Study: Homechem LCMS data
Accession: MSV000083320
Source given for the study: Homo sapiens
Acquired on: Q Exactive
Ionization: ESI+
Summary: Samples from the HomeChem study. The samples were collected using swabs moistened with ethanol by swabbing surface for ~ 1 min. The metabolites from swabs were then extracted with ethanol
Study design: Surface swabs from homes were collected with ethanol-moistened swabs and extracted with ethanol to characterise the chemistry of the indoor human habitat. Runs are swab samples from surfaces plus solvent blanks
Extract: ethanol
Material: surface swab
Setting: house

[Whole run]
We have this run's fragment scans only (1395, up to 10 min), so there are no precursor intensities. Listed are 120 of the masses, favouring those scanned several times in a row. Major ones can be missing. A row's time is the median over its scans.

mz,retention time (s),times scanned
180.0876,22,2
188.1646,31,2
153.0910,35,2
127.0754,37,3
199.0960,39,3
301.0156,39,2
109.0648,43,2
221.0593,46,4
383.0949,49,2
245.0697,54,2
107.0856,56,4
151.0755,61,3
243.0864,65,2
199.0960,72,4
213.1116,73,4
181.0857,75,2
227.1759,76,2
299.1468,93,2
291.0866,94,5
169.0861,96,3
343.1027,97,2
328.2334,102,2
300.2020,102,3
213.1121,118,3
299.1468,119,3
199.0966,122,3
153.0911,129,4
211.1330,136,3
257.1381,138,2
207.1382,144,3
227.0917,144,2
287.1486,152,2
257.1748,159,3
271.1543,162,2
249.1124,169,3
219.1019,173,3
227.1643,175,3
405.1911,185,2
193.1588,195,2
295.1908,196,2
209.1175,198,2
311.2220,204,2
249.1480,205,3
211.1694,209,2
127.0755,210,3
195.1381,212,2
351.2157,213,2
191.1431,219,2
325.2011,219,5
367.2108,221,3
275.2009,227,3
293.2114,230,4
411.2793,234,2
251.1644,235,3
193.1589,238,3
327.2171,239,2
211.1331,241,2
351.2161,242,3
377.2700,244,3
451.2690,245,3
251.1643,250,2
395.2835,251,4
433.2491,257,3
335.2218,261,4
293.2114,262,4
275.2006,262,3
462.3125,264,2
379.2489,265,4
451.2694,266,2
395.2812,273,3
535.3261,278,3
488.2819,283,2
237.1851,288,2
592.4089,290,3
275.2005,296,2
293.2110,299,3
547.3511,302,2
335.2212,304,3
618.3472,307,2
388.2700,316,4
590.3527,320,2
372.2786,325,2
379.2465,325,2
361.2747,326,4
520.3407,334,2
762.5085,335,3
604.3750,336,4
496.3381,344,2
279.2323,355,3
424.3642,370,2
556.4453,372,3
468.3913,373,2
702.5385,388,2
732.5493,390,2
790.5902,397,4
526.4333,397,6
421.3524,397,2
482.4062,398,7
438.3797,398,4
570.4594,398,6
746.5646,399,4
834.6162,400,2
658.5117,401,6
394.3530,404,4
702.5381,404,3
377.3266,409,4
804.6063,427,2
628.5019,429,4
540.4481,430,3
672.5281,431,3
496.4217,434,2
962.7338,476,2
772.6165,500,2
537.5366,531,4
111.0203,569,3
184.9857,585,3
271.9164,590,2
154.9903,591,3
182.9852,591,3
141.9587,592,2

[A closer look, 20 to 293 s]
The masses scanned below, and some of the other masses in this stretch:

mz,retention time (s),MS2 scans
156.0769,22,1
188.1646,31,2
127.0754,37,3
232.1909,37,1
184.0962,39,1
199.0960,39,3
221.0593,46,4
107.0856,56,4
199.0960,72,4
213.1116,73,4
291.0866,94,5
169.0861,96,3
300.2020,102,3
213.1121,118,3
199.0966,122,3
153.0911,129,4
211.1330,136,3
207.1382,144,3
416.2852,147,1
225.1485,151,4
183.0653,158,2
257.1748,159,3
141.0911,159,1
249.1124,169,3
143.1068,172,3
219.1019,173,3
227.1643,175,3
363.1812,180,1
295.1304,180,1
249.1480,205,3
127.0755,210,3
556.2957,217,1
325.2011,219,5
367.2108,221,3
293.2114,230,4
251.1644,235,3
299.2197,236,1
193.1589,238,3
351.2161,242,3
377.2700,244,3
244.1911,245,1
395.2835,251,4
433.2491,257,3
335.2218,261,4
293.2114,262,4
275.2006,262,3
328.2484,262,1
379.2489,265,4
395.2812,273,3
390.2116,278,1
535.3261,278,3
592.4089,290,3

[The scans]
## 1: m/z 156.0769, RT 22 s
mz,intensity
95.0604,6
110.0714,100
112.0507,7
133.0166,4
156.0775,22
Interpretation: Level 2: histidine | C6H9N3O2 | [M+H]+ | n1c[nH]c(CC(N)C(=O)O)c1. Belongs to Organic acids and derivatives / Carboxylic acids and derivatives.
Annotated peaks: 95.0604 C5H7N2+ loss of CH3NO2 | 110.0714 C5H8N3+ histidine immonium | 156.0775 C6H10N3O2+ (precursor)

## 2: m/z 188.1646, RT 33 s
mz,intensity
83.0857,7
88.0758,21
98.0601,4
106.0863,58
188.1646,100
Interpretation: Likely formula C10H21NO2 ([M+H]+, ion C10H22NO2+). Class: Organonitrogen compounds.
Annotated peaks: 83.0857 C6H11+ | 88.0758 C4H10NO+ | 98.0601 C5H8NO+ | 106.0863 C4H12NO2+ loss of C6H10 | 188.1646 C10H22NO2+ (precursor)
Candidates for C10H21NO2 [M+H]+, with the chance of each: 0.39 Cyclohexyldiethanolamine, OCCN(CCO)C1CCCCC1 | 0.61 not listed

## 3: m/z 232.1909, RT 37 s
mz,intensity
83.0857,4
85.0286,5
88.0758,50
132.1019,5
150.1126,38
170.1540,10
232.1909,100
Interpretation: Composition C12H26NO3+; not identified further.
Annotated peaks: 83.0857 C6H11+ | 85.0286 C4H5O2+ | 88.0758 C4H10NO+ | 132.1019 C6H14NO2+ | 150.1126 C6H16NO3+ loss of C6H10 | 170.1540 C10H20NO+ loss of C2H6O2 | 232.1909 C12H26NO3+ (precursor)

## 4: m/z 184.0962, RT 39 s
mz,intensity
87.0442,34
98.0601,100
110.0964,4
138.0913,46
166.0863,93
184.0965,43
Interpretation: Composition C9H14NO3+; not identified further.
Annotated peaks: 87.0442 C4H7O2+ loss of C5H7NO | 98.0601 C5H8NO+ loss of C4H6O2 | 110.0964 C7H12N+ loss of C2H2O3 | 138.0913 C8H12NO+ loss of CH2O2 | 166.0863 C9H12NO2+ loss of H2O | 184.0965 C9H14NO3+ (precursor)
Candidates, with the chance of each: 0.31 4-(4-oxopentanoylamino)butanoic acid, CC(=O)CCC(=O)NCCCC(=O)O as [M+H-H2O]+ | 0.06 4-(pent-4-ynoylamino)butanoic acid, C#CCCC(=O)NCCCC(=O)O as [M+H]+ | 0.63 not listed

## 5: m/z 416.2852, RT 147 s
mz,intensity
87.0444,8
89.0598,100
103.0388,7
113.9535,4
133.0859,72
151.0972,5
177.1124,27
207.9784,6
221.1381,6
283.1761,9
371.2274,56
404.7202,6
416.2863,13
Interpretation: Likely formula C18H38O9 ([M+NH4]+, ion C18H42NO9+). Class: Organooxygen compounds.
Annotated peaks: 87.0444 C4H7O2+ | 89.0598 C4H9O2+ | 103.0388 C4H7O3+ | 133.0859 C6H13O3+ | 151.0972 C6H15O4+ | 177.1124 C8H17O4+ | 221.1381 C10H21O5+ | 283.1761 C12H27O7+ | 371.2274 C16H35O9+ loss of C2H7N | 416.2863 C18H42NO9+ (precursor)
Candidates for C18H38O9 [M+NH4]+, with the chance of each: 0.41 3,6,9,12,15,18,21,24-octaoxahexacosan-1-ol, CCOCCOCCOCCOCCOCCOCCOCCOCCO | 0.59 not listed

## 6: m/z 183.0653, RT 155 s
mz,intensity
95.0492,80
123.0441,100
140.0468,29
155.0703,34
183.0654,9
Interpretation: Syringaldehyde, C9H10O4, [M+H]+, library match (level 2). SMILES COc1cc(C=O)cc(OC)c1O. Compound class: Benzenoids > Phenols.
Annotated peaks: 95.0492 C6H7O+ loss of C3H4O3 | 123.0441 C7H7O2+ loss of C2H4O2 | 140.0468 C7H8O3+• | 155.0703 C8H11O3+ loss of CO | 183.0654 C9H11O4+ (precursor)

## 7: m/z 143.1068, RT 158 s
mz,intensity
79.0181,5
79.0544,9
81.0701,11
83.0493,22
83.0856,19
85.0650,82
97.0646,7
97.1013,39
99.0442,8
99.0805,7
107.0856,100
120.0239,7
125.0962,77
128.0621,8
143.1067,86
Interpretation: Likely formula C8H14O2 ([M+H]+, ion C8H15O2+).
Annotated peaks: 79.0544 C6H7+ | 81.0701 C6H9+ loss of C2H6O2 | 83.0493 C5H7O+ loss of C3H8O | 83.0856 C6H11+ loss of C2H4O2 | 85.0650 C5H9O+ loss of C3H6O | 97.0646 C6H9O+ loss of C2H6O | 97.1013 C7H13+ loss of CH2O2 | 99.0442 C5H7O2+ loss of C3H8 | 99.0805 C6H11O+ loss of C2H4O | 107.0856 C8H11+ loss of 2 H2O | 125.0962 C8H13O+ loss of H2O | 143.1067 C8H15O2+ (precursor)

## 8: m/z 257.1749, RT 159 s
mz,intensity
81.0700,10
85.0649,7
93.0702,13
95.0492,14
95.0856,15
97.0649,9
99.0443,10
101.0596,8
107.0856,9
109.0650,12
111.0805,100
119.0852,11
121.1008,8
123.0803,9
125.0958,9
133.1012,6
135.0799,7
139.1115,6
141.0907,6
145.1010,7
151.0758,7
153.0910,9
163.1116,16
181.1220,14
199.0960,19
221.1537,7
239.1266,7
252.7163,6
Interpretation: Composition C14H25O4+; not identified further.
Annotated peaks: 81.0700 C6H9+ | 85.0649 C5H9O+ | 93.0702 C7H9+ | 95.0492 C6H7O+ | 95.0856 C7H11+ | 97.0649 C6H9O+ | 99.0443 C5H7O2+ | 101.0596 C5H9O2+ | 107.0856 C8H11+ | 109.0650 C7H9O+ | 111.0805 C7H11O+ | 119.0852 C9H11+ | 121.1008 C9H13+ | 123.0803 C8H11O+ | 125.0958 C8H13O+ | 133.1012 C10H13+ | 135.0799 C9H11O+ | 139.1115 C9H15O+ | 141.0907 C8H13O2+ | 145.1010 C11H13+ | 153.0910 C9H13O2+ | 163.1116 C11H15O+ | 181.1220 C11H17O2+ loss of C3H8O2 | 199.0960 C10H15O4+ loss of C4H10 | 221.1537 C14H21O2+ loss of 2 H2O

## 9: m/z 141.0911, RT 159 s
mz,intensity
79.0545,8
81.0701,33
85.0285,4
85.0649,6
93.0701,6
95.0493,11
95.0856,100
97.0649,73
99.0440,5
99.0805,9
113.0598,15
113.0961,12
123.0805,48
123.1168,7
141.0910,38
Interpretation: Composition C8H13O2+; not identified further.
Annotated peaks: 79.0545 C6H7+ loss of C2H6O2 | 81.0701 C6H9+ loss of C2H4O2 | 85.0285 C4H5O2+ loss of C4H8 | 85.0649 C5H9O+ loss of C3H4O | 93.0701 C7H9+ loss of CH4O2 | 95.0493 C6H7O+ loss of C2H6O | 95.0856 C7H11+ loss of CH2O2 | 97.0649 C6H9O+ loss of C2H4O | 99.0440 C5H7O2+ loss of C3H6 | 99.0805 C6H11O+ loss of C2H2O | 113.0598 C6H9O2+ loss of C2H4 | 113.0961 C7H13O+ loss of CO | 123.0805 C8H11O+ loss of H2O | 141.0910 C8H13O2+ (precursor)

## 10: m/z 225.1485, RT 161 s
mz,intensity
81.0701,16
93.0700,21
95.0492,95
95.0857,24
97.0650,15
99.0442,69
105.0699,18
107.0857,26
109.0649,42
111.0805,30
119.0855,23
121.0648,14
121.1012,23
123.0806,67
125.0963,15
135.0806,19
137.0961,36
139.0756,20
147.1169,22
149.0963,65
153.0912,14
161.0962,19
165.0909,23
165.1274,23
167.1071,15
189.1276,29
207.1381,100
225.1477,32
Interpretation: Likely formula C13H20O3 ([M+H]+, ion C13H21O3+).
Annotated peaks: 81.0701 C6H9+ | 93.0700 C7H9+ | 95.0492 C6H7O+ | 95.0857 C7H11+ | 97.0650 C6H9O+ | 99.0442 C5H7O2+ | 105.0699 C8H9+ | 107.0857 C8H11+ | 109.0649 C7H9O+ | 111.0805 C7H11O+ | 119.0855 C9H11+ | 121.0648 C8H9O+ | 121.1012 C9H13+ | 123.0806 C8H11O+ | 125.0963 C8H13O+ | 135.0806 C9H11O+ loss of C4H10O2 | 137.0961 C9H13O+ loss of C4H8O2 | 139.0756 C8H11O2+ loss of C5H10O | 147.1169 C11H15+ loss of C2H6O3 | 149.0963 C10H13O+ loss of C3H8O2 | 153.0912 C9H13O2+ loss of C4H8O | 161.0962 C11H13O+ | 165.0909 C10H13O2+ loss of C3H8O | 165.1274 C11H17O+ loss of C2H4O2 | 167.1071 C10H15O2+ loss of C3H6O | 189.1276 C13H17O+ loss of 2 H2O | 207.1381 C13H19O2+ loss of H2O | 225.1477 C13H21O3+ (precursor)

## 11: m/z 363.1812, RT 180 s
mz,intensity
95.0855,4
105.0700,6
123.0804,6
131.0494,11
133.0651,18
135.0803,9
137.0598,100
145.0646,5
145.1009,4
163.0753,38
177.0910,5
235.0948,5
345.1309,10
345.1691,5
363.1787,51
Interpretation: Composition C20H27O6+; not identified further.
Annotated peaks: 95.0855 C7H11+ | 105.0700 C8H9+ | 123.0804 C8H11O+ | 131.0494 C9H7O+ | 133.0651 C9H9O+ | 135.0803 C9H11O+ | 137.0598 C8H9O2+ | 145.0646 C10H9O+ | 145.1009 C11H13+ | 163.0753 C10H11O2+ | 177.0910 C11H13O2+ | 345.1691 C20H25O5+ loss of H2O | 363.1787 C20H27O6+ (precursor)

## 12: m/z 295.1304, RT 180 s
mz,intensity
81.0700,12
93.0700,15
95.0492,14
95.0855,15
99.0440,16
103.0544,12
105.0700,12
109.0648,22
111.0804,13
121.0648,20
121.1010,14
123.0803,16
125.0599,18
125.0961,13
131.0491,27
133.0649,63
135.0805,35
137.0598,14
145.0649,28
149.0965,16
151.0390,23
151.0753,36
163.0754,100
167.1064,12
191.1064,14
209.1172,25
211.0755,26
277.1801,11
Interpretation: Low-mass fragments fit 149.0965 C10H13O+, 135.0805 C9H11O+, 125.0961 C8H13O+, 125.0599 C7H9O2+, 123.0803 C8H11O+, 121.1010 C9H13+, 121.0648 C8H9O+, 111.0804 C7H11O+, 109.0648 C7H9O+, 105.0700 C8H9+, 103.0544 C8H7+, 99.0440 C5H7O2+, 95.0855 C7H11+, 95.0492 C6H7O+, 93.0700 C7H9+, 81.0700 C6H9+. Candidate ion formulas, none certain: C12H24O6P+ 0.41.

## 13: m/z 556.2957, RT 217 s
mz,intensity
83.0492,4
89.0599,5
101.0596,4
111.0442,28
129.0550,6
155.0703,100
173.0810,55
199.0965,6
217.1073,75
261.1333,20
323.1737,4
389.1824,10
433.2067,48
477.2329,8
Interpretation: Likely formula C24H42O13 ([M+NH4]+, ion C24H46NO13+). Class: Carboxylic acids and derivatives.
Annotated peaks: 83.0492 C5H7O+ | 89.0599 C4H9O2+ | 101.0596 C5H9O2+ | 111.0442 C6H7O2+ | 129.0550 C6H9O3+ | 155.0703 C8H11O3+ | 173.0810 C8H13O4+ | 199.0965 C10H15O4+ | 217.1073 C10H17O5+ | 261.1333 C12H21O6+ | 477.2329 C22H37O11+
Candidates for C24H42O13 [M+NH4]+, with the chance of each: 0.18 O=C(CCCCC(=O)OCCOCCOC(=O)CCCCC(=O)OCCOCCO)OCCOCCO (in silico) | 0.82 not listed

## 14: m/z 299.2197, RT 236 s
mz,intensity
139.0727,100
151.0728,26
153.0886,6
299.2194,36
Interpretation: Likely formula C13H26N6O2 ([M+H]+, ion C13H27N6O2+). Class: Triazines.
Candidates for C13H26N6O2 [M+H]+, with the chance of each: 0.42 2-N,4-N-bis(butoxymethyl)-1,3,5-triazine-2,4,6-triamine, CCCCOCNc1nc(N)nc(NCOCCCC)n1 | 0.22 2-N,2-N-bis(butoxymethyl)-1,3,5-triazine-2,4,6-triamine, CCCCOCN(COCCCC)c1nc(N)nc(N)n1 | 0.36 not listed

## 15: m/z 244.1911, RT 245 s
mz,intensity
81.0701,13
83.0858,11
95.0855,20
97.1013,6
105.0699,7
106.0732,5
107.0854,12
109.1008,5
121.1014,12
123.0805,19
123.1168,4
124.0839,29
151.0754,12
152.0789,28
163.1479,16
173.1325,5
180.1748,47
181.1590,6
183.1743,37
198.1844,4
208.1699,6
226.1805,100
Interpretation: Level 3: C13H25NO3 | [M+H]+ | N-Undecanoylglycine or isomer | CCCCCCCCCCC(=O)NCC(=O)O The spectrum does not place double bonds or branches. (Carboxylic acids and derivatives).
Annotated peaks: 81.0701 C6H9+ | 83.0858 C6H11+ | 95.0855 C7H11+ | 97.1013 C7H13+ | 107.0854 C8H11+ | 121.1014 C9H13+ | 163.1479 C12H19+ | 173.1325 C13H17+ | 180.1748 C12H22N+ loss of CH2O2 + H2O | 181.1590 C12H21O+ loss of CH5NO2 | 198.1844 C12H24NO+ loss of CH2O2 | 226.1805 C13H24NO2+ loss of H2O

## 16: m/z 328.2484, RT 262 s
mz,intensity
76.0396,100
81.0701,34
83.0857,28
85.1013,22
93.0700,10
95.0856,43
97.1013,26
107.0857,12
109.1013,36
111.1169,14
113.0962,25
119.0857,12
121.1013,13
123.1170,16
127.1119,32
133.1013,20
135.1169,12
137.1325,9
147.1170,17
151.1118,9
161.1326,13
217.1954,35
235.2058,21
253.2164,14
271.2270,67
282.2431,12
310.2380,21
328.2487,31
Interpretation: Level 3: related to the [M+H]+ ion of 3-hydroxytetradecanoyl glycine, CCCCCCCCCCCC(O)CC(=O)NCC(=O)O, with +C2H2 (+26.0157 Da). So [M+H]+ of C18H33NO4. The formula is firmer than the structure.
Annotated peaks: 76.0396 C2H6NO2+ | 81.0701 C6H9+ | 83.0857 C6H11+ | 85.1013 C6H13+ | 93.0700 C7H9+ | 95.0856 C7H11+ | 97.1013 C7H13+ | 107.0857 C8H11+ | 109.1013 C8H13+ | 111.1169 C8H15+ | 113.0962 C7H13O+ | 119.0857 C9H11+ | 121.1013 C9H13+ | 123.1170 C9H15+ | 133.1013 C10H13+ | 135.1169 C10H15+ | 137.1325 C10H17+ | 147.1170 C11H15+ | 151.1118 C10H15O+ | 161.1326 C12H17+ | 217.1954 C16H25+ | 235.2058 C16H27O+ loss of C2H7NO3 | 310.2380 C18H32NO3+ loss of H2O | 328.2487 C18H34NO4+ (precursor)

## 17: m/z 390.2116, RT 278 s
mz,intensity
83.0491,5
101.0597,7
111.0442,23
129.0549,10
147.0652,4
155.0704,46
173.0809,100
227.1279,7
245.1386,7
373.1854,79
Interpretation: Likely formula C18H28O8 ([M+NH4]+, ion C18H32NO8+). Class: Carboxylic acids and derivatives.
Annotated peaks: 83.0491 C5H7O+ | 101.0597 C5H9O2+ | 111.0442 C6H7O2+ | 129.0549 C6H9O3+ | 147.0652 C6H11O4+ | 155.0704 C8H11O3+ | 173.0809 C8H13O4+ | 227.1279 C12H19O4+ | 245.1386 C12H21O5+ | 373.1854 C18H29O8+ loss of NH3
Candidates for C18H28O8 [M+NH4]+, with the chance of each: 0.11 O=C1CCCCC(=O)OCCOC(=O)CCCCC(=O)OCCCCO1 (in silico) | 0.89 not listed

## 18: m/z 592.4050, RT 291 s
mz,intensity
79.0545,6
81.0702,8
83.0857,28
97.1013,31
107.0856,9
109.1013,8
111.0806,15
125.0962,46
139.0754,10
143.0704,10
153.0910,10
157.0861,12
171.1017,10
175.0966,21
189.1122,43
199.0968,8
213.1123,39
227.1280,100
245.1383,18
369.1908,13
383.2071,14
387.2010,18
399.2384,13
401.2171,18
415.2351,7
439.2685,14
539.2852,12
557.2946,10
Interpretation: Low-mass fragments fit 171.1017 C9H15O3+, 157.0861 C8H13O3+, 143.0704 C7H11O3+, 125.0962 C8H13O+, 111.0806 C7H11O+, 109.1013 C8H13+, 107.0856 C8H11+, 97.1013 C7H13+, 83.0857 C6H11+, 81.0702 C6H9+, 79.0545 C6H7+.

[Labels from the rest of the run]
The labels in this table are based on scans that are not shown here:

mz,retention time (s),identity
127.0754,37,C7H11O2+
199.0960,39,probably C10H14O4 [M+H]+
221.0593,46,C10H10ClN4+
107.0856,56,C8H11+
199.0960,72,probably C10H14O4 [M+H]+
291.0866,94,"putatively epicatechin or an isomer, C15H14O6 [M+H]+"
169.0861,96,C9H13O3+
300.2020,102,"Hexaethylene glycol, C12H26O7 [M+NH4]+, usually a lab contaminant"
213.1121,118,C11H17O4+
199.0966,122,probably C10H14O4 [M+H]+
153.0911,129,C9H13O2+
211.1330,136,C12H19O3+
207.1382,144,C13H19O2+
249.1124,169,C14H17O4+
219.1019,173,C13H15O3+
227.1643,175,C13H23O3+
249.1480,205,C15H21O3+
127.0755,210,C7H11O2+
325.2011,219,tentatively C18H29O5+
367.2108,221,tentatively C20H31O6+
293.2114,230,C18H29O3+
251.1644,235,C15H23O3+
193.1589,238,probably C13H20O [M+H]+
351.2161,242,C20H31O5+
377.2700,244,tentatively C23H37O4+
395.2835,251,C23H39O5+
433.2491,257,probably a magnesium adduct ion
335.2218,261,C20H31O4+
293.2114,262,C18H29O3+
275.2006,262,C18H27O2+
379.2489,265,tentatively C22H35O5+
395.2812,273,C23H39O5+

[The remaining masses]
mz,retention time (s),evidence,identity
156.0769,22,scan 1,"putatively histidine, C6H9N3O2 [M+H]+"
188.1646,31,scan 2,probably C10H21NO2 [M+H]+
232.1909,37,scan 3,C12H26NO3+
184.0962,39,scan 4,C9H14NO3+
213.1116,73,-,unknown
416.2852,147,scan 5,probably C18H38O9 [M+NH4]+
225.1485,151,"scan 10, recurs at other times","probably C13H20O3 [M+H]+ (perhaps background, or a peak's tail)"
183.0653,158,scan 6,"putatively Syringaldehyde, C9H10O4 [M+H]+"
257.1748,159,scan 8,C14H25O4+
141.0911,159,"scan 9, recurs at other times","C8H13O2+ (perhaps background, or a peak's tail)"
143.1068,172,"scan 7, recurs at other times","probably C8H14O2 [M+H]+ (perhaps background, or a peak's tail)"
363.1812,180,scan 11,C20H27O6+
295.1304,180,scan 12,unknown
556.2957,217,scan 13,probably C24H42O13 [M+NH4]+
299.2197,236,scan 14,probably C13H26N6O2 [M+H]+
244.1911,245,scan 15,"tentatively N-Undecanoylglycine or an isomer, C13H25NO3 [M+H]+"
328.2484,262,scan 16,probably C18H33NO4 [M+H]+
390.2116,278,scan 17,probably C18H28O8 [M+NH4]+
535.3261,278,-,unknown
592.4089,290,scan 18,unknown